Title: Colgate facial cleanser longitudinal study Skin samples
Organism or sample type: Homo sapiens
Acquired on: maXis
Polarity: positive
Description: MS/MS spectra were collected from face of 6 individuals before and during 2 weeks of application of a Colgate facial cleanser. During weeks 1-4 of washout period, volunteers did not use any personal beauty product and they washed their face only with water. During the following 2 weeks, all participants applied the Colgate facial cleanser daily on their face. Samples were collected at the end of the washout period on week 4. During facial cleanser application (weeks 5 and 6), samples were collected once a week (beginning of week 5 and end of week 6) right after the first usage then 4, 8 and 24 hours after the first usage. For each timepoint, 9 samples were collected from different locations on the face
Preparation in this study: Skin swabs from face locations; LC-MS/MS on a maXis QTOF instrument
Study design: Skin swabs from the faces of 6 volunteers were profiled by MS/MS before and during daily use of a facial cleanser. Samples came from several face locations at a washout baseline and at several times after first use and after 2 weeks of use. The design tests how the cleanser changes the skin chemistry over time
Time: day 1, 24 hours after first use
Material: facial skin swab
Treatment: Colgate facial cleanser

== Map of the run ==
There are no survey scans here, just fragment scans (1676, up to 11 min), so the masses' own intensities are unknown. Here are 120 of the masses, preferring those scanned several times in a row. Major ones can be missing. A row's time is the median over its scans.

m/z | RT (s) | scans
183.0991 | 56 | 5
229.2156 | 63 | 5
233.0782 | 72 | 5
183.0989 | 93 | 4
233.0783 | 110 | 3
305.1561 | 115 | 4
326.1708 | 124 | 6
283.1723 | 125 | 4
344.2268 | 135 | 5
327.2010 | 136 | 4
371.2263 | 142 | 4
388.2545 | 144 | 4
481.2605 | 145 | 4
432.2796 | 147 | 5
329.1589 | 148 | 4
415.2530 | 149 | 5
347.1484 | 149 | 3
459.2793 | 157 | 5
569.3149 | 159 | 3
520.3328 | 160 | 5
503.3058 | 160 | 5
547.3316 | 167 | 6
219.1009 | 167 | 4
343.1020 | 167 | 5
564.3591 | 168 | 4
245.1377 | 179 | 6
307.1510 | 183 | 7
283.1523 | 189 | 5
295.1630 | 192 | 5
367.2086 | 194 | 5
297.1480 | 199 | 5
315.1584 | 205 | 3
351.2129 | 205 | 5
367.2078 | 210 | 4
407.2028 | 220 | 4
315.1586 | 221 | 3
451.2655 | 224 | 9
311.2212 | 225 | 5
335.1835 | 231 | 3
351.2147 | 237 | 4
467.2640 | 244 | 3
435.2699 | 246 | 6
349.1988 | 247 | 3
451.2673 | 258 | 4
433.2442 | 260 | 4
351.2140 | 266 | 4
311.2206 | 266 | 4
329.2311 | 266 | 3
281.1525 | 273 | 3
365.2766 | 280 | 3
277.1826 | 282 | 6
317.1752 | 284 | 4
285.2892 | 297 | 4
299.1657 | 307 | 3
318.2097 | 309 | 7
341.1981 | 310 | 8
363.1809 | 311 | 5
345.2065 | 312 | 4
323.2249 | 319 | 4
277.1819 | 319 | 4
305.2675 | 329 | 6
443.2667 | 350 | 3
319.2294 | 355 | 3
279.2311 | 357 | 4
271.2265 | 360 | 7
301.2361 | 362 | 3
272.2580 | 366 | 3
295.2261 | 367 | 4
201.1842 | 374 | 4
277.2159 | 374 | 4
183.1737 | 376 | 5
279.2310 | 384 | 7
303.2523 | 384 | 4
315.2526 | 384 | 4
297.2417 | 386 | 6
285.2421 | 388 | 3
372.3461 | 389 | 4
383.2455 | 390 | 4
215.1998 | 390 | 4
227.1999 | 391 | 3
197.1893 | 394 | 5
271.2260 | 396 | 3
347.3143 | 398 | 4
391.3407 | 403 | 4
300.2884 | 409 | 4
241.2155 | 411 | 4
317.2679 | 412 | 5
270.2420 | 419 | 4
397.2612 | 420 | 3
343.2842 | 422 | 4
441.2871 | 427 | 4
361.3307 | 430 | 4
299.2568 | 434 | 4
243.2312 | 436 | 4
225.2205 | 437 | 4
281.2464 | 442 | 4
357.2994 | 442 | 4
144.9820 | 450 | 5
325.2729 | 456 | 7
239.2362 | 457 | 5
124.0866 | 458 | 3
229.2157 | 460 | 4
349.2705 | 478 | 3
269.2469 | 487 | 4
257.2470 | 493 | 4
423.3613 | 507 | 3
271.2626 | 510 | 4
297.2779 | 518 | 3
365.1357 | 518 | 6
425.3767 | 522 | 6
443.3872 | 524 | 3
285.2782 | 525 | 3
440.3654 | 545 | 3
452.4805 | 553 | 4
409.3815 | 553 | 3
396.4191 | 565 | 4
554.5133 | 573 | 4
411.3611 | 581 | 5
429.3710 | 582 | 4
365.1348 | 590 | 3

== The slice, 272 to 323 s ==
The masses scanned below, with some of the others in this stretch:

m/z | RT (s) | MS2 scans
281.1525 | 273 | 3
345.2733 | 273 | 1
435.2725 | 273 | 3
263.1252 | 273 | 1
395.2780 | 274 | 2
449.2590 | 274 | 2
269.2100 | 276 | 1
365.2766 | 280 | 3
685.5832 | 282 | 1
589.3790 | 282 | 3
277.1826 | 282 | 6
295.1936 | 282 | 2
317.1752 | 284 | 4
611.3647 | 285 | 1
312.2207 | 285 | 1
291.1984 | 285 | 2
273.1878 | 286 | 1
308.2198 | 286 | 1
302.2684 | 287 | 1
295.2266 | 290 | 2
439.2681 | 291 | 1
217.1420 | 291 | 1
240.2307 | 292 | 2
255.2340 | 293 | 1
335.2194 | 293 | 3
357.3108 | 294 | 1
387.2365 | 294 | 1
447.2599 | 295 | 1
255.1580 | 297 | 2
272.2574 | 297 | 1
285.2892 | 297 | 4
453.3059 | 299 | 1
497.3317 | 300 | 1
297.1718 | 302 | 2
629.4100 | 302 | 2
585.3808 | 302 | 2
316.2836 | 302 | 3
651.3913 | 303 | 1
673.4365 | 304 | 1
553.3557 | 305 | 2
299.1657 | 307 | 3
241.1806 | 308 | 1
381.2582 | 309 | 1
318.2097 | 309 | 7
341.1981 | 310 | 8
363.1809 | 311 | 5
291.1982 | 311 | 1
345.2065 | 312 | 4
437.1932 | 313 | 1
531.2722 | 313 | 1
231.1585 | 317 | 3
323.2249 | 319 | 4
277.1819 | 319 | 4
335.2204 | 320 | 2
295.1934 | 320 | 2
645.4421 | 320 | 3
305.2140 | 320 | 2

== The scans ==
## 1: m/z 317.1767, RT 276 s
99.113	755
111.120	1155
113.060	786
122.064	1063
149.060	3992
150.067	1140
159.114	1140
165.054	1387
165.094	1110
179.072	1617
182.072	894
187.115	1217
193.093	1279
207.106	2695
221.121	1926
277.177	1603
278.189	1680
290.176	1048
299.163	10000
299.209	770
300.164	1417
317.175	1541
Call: Best ion formula, uncertain: C19H25O4+. This scan alone may not settle the call.

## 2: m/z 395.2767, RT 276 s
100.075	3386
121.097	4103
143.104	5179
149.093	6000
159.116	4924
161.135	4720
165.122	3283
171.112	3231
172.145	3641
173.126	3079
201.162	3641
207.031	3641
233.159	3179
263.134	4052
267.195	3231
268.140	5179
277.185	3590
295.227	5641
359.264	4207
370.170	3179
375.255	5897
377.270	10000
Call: By mass alone: 165.122 C6H17N2O3+, 159.116 C12H15+. No formula scored well. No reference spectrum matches.

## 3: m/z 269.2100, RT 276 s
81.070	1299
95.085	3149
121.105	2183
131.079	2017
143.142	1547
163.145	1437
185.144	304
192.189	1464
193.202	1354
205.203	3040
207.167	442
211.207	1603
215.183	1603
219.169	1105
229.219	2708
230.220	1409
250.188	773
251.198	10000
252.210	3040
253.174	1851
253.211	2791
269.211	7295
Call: Best ion formula, uncertain: C16H29O3+.

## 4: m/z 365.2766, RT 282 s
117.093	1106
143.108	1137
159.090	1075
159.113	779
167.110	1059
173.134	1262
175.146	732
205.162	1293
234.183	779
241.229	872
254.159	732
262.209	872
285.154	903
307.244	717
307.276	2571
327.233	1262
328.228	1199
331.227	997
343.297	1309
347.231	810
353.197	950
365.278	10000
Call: Ion formula C19H38N2NaO3+; adduct and structure open. This scan alone may not settle the call.

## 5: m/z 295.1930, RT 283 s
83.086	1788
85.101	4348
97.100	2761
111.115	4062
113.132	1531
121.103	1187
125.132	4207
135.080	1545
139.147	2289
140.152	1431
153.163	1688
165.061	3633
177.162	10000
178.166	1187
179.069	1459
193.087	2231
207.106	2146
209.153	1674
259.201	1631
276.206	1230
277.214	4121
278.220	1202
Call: Best ion formula, uncertain: C14H31O4S+.
Candidates for C14H30O4S [M+H]+, with the chance of each:
- sodium-tetradecyl-sulfate, CCCCC(CC)CCC(CC(C)C)OS(=O)(=O)O 20%
- 8-hydroxytetradecane-3-sulfonic acid, CCCCCCC(O)CCCCC(CC)S(=O)(=O)O 6%
- 8-hydroxytetradecane-6-sulfonic acid, CCCCCCC(O)CC(CCCCC)S(=O)(=O)O 5%
- 8-hydroxytetradecane-4-sulfonic acid, CCCCCCC(O)CCCC(CCC)S(=O)(=O)O 4%
- 10-hydroxytetradecane-5-sulfonic acid, CCCCC(O)CCCCC(CCCC)S(=O)(=O)O 4%
- not listed 61%
Peak assignments:
- 209.153 = C13H21O2+
- 207.106 = C9H19O3S+ (loss of C5H12O)
- 177.162 = C13H21+
- 153.163 = C11H21+
- 139.147 = C10H19+
- 135.080 = C9H11O+
- 125.132 = C9H17+
- 113.132 = C8H17+
- 97.100 = C7H13+
- 85.101 = C6H13+
- 83.086 = C6H11+

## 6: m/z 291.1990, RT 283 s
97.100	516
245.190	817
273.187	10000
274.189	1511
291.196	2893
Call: Mass differences fit H2O to 273.187. Formula candidates: C15H31O3S+ 0.65. If right, neutral C15H30O3S, [M+H]+. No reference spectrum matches.

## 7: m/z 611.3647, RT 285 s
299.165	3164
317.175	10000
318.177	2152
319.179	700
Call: Best ion formula, uncertain: C28H60NaO8S2+.

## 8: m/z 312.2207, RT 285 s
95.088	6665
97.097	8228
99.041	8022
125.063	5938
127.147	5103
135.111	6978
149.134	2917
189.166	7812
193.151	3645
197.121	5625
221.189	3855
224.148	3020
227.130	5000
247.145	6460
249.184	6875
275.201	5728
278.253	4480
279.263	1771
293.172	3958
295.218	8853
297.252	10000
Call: By mass alone: 135.111 C5H15N2O2+, 127.147 C9H19+. No formula scored well. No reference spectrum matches.

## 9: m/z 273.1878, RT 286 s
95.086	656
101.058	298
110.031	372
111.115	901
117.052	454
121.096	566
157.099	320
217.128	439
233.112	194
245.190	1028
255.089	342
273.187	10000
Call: By mass alone: 121.096 C4H13N2O2+, 95.086 C7H11+. No formula scored well. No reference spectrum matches.

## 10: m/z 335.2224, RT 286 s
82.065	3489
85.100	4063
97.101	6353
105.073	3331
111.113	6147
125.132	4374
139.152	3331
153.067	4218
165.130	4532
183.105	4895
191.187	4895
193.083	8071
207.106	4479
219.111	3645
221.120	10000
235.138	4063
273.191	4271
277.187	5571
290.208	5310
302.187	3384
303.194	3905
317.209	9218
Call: By mass alone: 125.132 C9H17+, 97.101 C7H13+, 82.065 C5H8N+. No formula scored well. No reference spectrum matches.

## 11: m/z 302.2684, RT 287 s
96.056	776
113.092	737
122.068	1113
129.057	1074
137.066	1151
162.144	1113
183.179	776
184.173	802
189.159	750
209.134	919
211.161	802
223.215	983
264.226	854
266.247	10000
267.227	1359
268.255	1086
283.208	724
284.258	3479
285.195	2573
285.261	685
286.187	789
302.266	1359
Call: Best ion formula, uncertain: C17H36NO3+.
Peak assignments:
- 302.266 = C17H36NO3+ (precursor)
- 284.258 = C17H34NO2+ (loss of H2O)
- 266.247 = C17H32NO+ (loss of 2 H2O)

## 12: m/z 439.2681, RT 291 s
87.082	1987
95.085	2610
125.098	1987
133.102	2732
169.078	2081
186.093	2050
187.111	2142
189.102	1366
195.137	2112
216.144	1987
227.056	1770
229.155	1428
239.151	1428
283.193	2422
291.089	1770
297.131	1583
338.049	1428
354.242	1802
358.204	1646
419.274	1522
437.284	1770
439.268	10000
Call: By mass alone: 133.102 C10H13+, 87.082 C5H11O+. No formula scored well. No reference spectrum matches.

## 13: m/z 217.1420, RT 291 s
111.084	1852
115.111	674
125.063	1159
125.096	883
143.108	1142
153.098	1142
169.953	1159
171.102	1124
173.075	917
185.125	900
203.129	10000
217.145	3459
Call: Likely formula C11H20O4 ([M+H]+, ion C11H21O4+). This scan alone may not settle the call.
Candidates for C11H20O4 [M+H]+, with the chance of each:
- Dimethyl azelate, COC(=O)CCCCCCCC(=O)OC 37%
- Undecanedioic acid, O=C(O)CCCCCCCCCC(=O)O 5%
- 10-Methoxy-10-oxodecanoic acid, COC(=O)CCCCCCCCC(=O)O 4%
- not listed 54%
Peak assignments:
- 217.145 = C11H21O4+ (precursor)
- 203.129 = C10H19O4+ (loss of CH2)
- 171.102 = C9H15O3+ (loss of C2H6O)
- 125.096 = C8H13O+ (loss of C3H8O3)
- 115.111 = C7H15O+

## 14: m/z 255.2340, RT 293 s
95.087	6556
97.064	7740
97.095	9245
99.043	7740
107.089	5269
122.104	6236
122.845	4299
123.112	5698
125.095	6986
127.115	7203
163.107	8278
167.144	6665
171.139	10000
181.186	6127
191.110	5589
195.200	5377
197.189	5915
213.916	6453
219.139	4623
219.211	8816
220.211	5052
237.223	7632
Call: Mass differences fit H2O to 237.223. By mass alone: 171.139 C10H19O2+, 167.144 C11H19O+. No formula scored well. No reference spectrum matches.

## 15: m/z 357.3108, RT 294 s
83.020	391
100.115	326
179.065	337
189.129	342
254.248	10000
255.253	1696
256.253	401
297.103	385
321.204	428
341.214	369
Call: Best ion formula, uncertain: C20H41N2O3+.
Peak assignments:
- 254.248 = C16H32NO+

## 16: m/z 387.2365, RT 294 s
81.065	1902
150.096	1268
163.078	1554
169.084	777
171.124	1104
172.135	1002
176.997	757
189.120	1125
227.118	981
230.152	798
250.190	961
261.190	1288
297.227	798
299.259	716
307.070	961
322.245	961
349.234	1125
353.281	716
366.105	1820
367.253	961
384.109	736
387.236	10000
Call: Best ion formula, uncertain: C18H36NaO7+. This ion alone may not settle the call.

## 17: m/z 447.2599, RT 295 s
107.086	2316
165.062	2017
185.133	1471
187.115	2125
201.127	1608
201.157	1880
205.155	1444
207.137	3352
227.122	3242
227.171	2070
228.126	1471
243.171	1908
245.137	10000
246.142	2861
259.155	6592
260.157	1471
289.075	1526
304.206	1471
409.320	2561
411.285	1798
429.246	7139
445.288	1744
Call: Mass differences fit HCl to 411.285. By mass alone: 107.086 C8H11+. No formula scored well. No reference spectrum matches.

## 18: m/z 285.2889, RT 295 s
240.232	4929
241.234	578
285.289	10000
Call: Likely N-[3-(Dimethylamino)propyl]dodecanamide, CCCCCCCCCCCC(=O)NCCCN(C)C or a close isomer (C17H36N2O, [M+H]+).
Peak assignments:
- 285.289 = C17H37N2O+ (precursor)
- 240.232 = C15H30NO+ (loss of C2H7N)

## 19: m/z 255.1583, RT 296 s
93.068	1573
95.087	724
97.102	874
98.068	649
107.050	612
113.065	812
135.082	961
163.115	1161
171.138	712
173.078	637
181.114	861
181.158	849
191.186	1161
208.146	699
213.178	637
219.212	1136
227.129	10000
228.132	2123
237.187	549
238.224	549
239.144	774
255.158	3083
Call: Best ion formula, uncertain: C14H23O4+. This scan alone may not settle the call.
Candidates for C14H22O4 [M+H]+, with the chance of each:
- ethyl 2-hydroxy-4-oxo-6-pentylcyclohex-2-ene-1-carboxylate, CCCCCC1CC(=O)C=C(O)C1C(=O)OCC 4%
- CCOC(=O)CC1(C)CCC2C1C(=O)OC2(C)C 3%
- CCCC12CCC(O1)C(C)(C(=O)OCC)C(=O)C2 3%
- not listed 90%
Peak assignments:
- 255.158 = C14H23O4+ (precursor)
- 227.129 = C12H19O4+ (loss of C2H4)
- 181.158 = C12H21O+ (loss of C2H2O3)
- 171.138 = C10H19O2+ (loss of C4H4O2)
- 107.050 = C7H7O+
- 97.102 = C7H13+

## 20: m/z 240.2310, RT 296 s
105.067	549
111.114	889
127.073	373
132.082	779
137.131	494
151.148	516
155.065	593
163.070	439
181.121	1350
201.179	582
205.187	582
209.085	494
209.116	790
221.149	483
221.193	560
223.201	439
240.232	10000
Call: Best ion formula, uncertain: C15H30NO+. This scan alone may not settle the call.

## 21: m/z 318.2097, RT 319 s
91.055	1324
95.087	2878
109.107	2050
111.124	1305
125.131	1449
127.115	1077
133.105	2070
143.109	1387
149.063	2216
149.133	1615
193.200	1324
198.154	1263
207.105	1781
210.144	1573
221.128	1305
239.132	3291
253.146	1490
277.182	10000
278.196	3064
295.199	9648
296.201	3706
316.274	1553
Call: Best ion formula, uncertain: C16H32NO3S+. This scan alone may not settle the call. Much of the strong signal is not assigned to this ion.

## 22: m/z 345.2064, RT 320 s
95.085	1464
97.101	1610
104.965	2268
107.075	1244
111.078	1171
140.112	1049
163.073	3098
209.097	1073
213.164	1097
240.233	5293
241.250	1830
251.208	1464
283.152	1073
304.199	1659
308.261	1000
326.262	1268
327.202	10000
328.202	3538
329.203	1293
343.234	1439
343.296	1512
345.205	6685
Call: Ion formula C21H29O4+; adduct and structure open. This scan alone may not settle the call. Much of the strong signal is not assigned to this ion.

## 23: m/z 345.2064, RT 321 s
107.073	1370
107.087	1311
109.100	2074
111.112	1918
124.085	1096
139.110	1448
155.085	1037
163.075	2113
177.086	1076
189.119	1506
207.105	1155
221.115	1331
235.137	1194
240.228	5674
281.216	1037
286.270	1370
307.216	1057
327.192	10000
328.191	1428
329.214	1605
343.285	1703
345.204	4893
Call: Likely formula C21H28O4 ([M+H]+, ion C21H29O4+).

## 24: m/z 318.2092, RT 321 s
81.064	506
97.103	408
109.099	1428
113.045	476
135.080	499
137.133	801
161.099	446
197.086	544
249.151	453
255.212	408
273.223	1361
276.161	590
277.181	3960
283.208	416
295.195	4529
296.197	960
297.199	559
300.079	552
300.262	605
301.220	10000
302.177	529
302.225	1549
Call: Best ion formula, uncertain: C16H32NO3S+. This scan alone may not settle the call. Much of the strong signal is not assigned to this ion.

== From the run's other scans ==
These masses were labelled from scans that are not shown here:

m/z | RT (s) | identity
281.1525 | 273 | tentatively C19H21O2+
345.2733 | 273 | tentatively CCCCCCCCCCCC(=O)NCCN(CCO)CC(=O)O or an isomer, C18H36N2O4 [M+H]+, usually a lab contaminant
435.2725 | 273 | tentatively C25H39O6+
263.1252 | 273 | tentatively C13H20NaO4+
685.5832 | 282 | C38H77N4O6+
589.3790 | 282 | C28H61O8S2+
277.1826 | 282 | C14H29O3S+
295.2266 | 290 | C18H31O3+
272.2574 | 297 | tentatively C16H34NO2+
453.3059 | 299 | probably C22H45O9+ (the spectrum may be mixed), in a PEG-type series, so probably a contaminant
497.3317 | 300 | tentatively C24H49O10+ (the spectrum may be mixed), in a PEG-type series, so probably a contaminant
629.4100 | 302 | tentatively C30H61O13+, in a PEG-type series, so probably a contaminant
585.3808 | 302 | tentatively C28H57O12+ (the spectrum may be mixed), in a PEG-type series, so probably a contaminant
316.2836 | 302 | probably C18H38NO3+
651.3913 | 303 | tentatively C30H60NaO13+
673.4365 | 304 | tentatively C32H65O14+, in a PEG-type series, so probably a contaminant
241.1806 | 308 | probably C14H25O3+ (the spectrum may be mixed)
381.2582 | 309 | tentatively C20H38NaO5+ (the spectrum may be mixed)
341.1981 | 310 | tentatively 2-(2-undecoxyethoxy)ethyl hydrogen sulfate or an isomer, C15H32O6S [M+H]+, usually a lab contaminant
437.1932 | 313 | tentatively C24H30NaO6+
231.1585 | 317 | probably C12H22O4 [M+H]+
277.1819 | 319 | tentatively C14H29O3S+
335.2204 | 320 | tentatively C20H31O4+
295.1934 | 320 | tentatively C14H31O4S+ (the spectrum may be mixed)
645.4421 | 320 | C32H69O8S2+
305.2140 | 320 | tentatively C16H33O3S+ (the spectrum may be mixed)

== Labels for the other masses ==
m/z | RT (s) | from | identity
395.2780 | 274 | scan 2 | unassigned
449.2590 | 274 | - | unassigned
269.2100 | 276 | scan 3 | tentatively C16H29O3+
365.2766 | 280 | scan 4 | probably C19H38N2NaO3+
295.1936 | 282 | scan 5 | tentatively C14H31O4S+
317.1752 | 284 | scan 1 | tentatively C19H25O4+
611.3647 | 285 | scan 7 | tentatively C28H60NaO8S2+
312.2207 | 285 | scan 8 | unassigned
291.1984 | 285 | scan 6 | unassigned
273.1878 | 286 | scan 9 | unassigned
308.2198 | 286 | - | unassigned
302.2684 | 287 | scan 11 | tentatively C17H36NO3+
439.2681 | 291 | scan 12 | unassigned
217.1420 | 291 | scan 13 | probably C11H20O4 [M+H]+
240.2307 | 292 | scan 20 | tentatively C15H30NO+
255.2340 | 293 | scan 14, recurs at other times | unassigned (perhaps background, or a peak's tail)
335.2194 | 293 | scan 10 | unassigned
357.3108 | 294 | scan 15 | tentatively C20H41N2O3+
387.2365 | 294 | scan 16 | tentatively C18H36NaO7+
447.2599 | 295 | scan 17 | unassigned
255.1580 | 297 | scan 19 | tentatively C14H23O4+
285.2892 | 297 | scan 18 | likely N-[3-(Dimethylamino)propyl]dodecanamide or an isomer, C17H36N2O [M+H]+, usually a lab contaminant
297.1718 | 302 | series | probably an ethoxylated polymer, in a series 44.026 Da apart in neutral mass
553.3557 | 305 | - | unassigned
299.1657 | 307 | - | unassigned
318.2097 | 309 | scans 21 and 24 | tentatively C16H32NO3S+ (the spectrum may be mixed)
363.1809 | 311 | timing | probably [M+Na]+ of the molecule that gives 341.1981 (tentatively 2-(2-undecoxyethoxy)ethyl hydrogen sulfate or an isomer), usually a lab contaminant
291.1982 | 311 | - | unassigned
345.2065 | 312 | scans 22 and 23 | probably C21H28O4 [M+H]+
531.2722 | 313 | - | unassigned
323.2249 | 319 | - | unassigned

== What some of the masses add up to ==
- At 310 s, 2 masses probably come from one molecule, tentatively 2-(2-undecoxyethoxy)ethyl hydrogen sulfate or an isomer (C15H32O6S), usually a lab contaminant: 341.1981 [M+H]+ and 363.1809 [M+Na]+.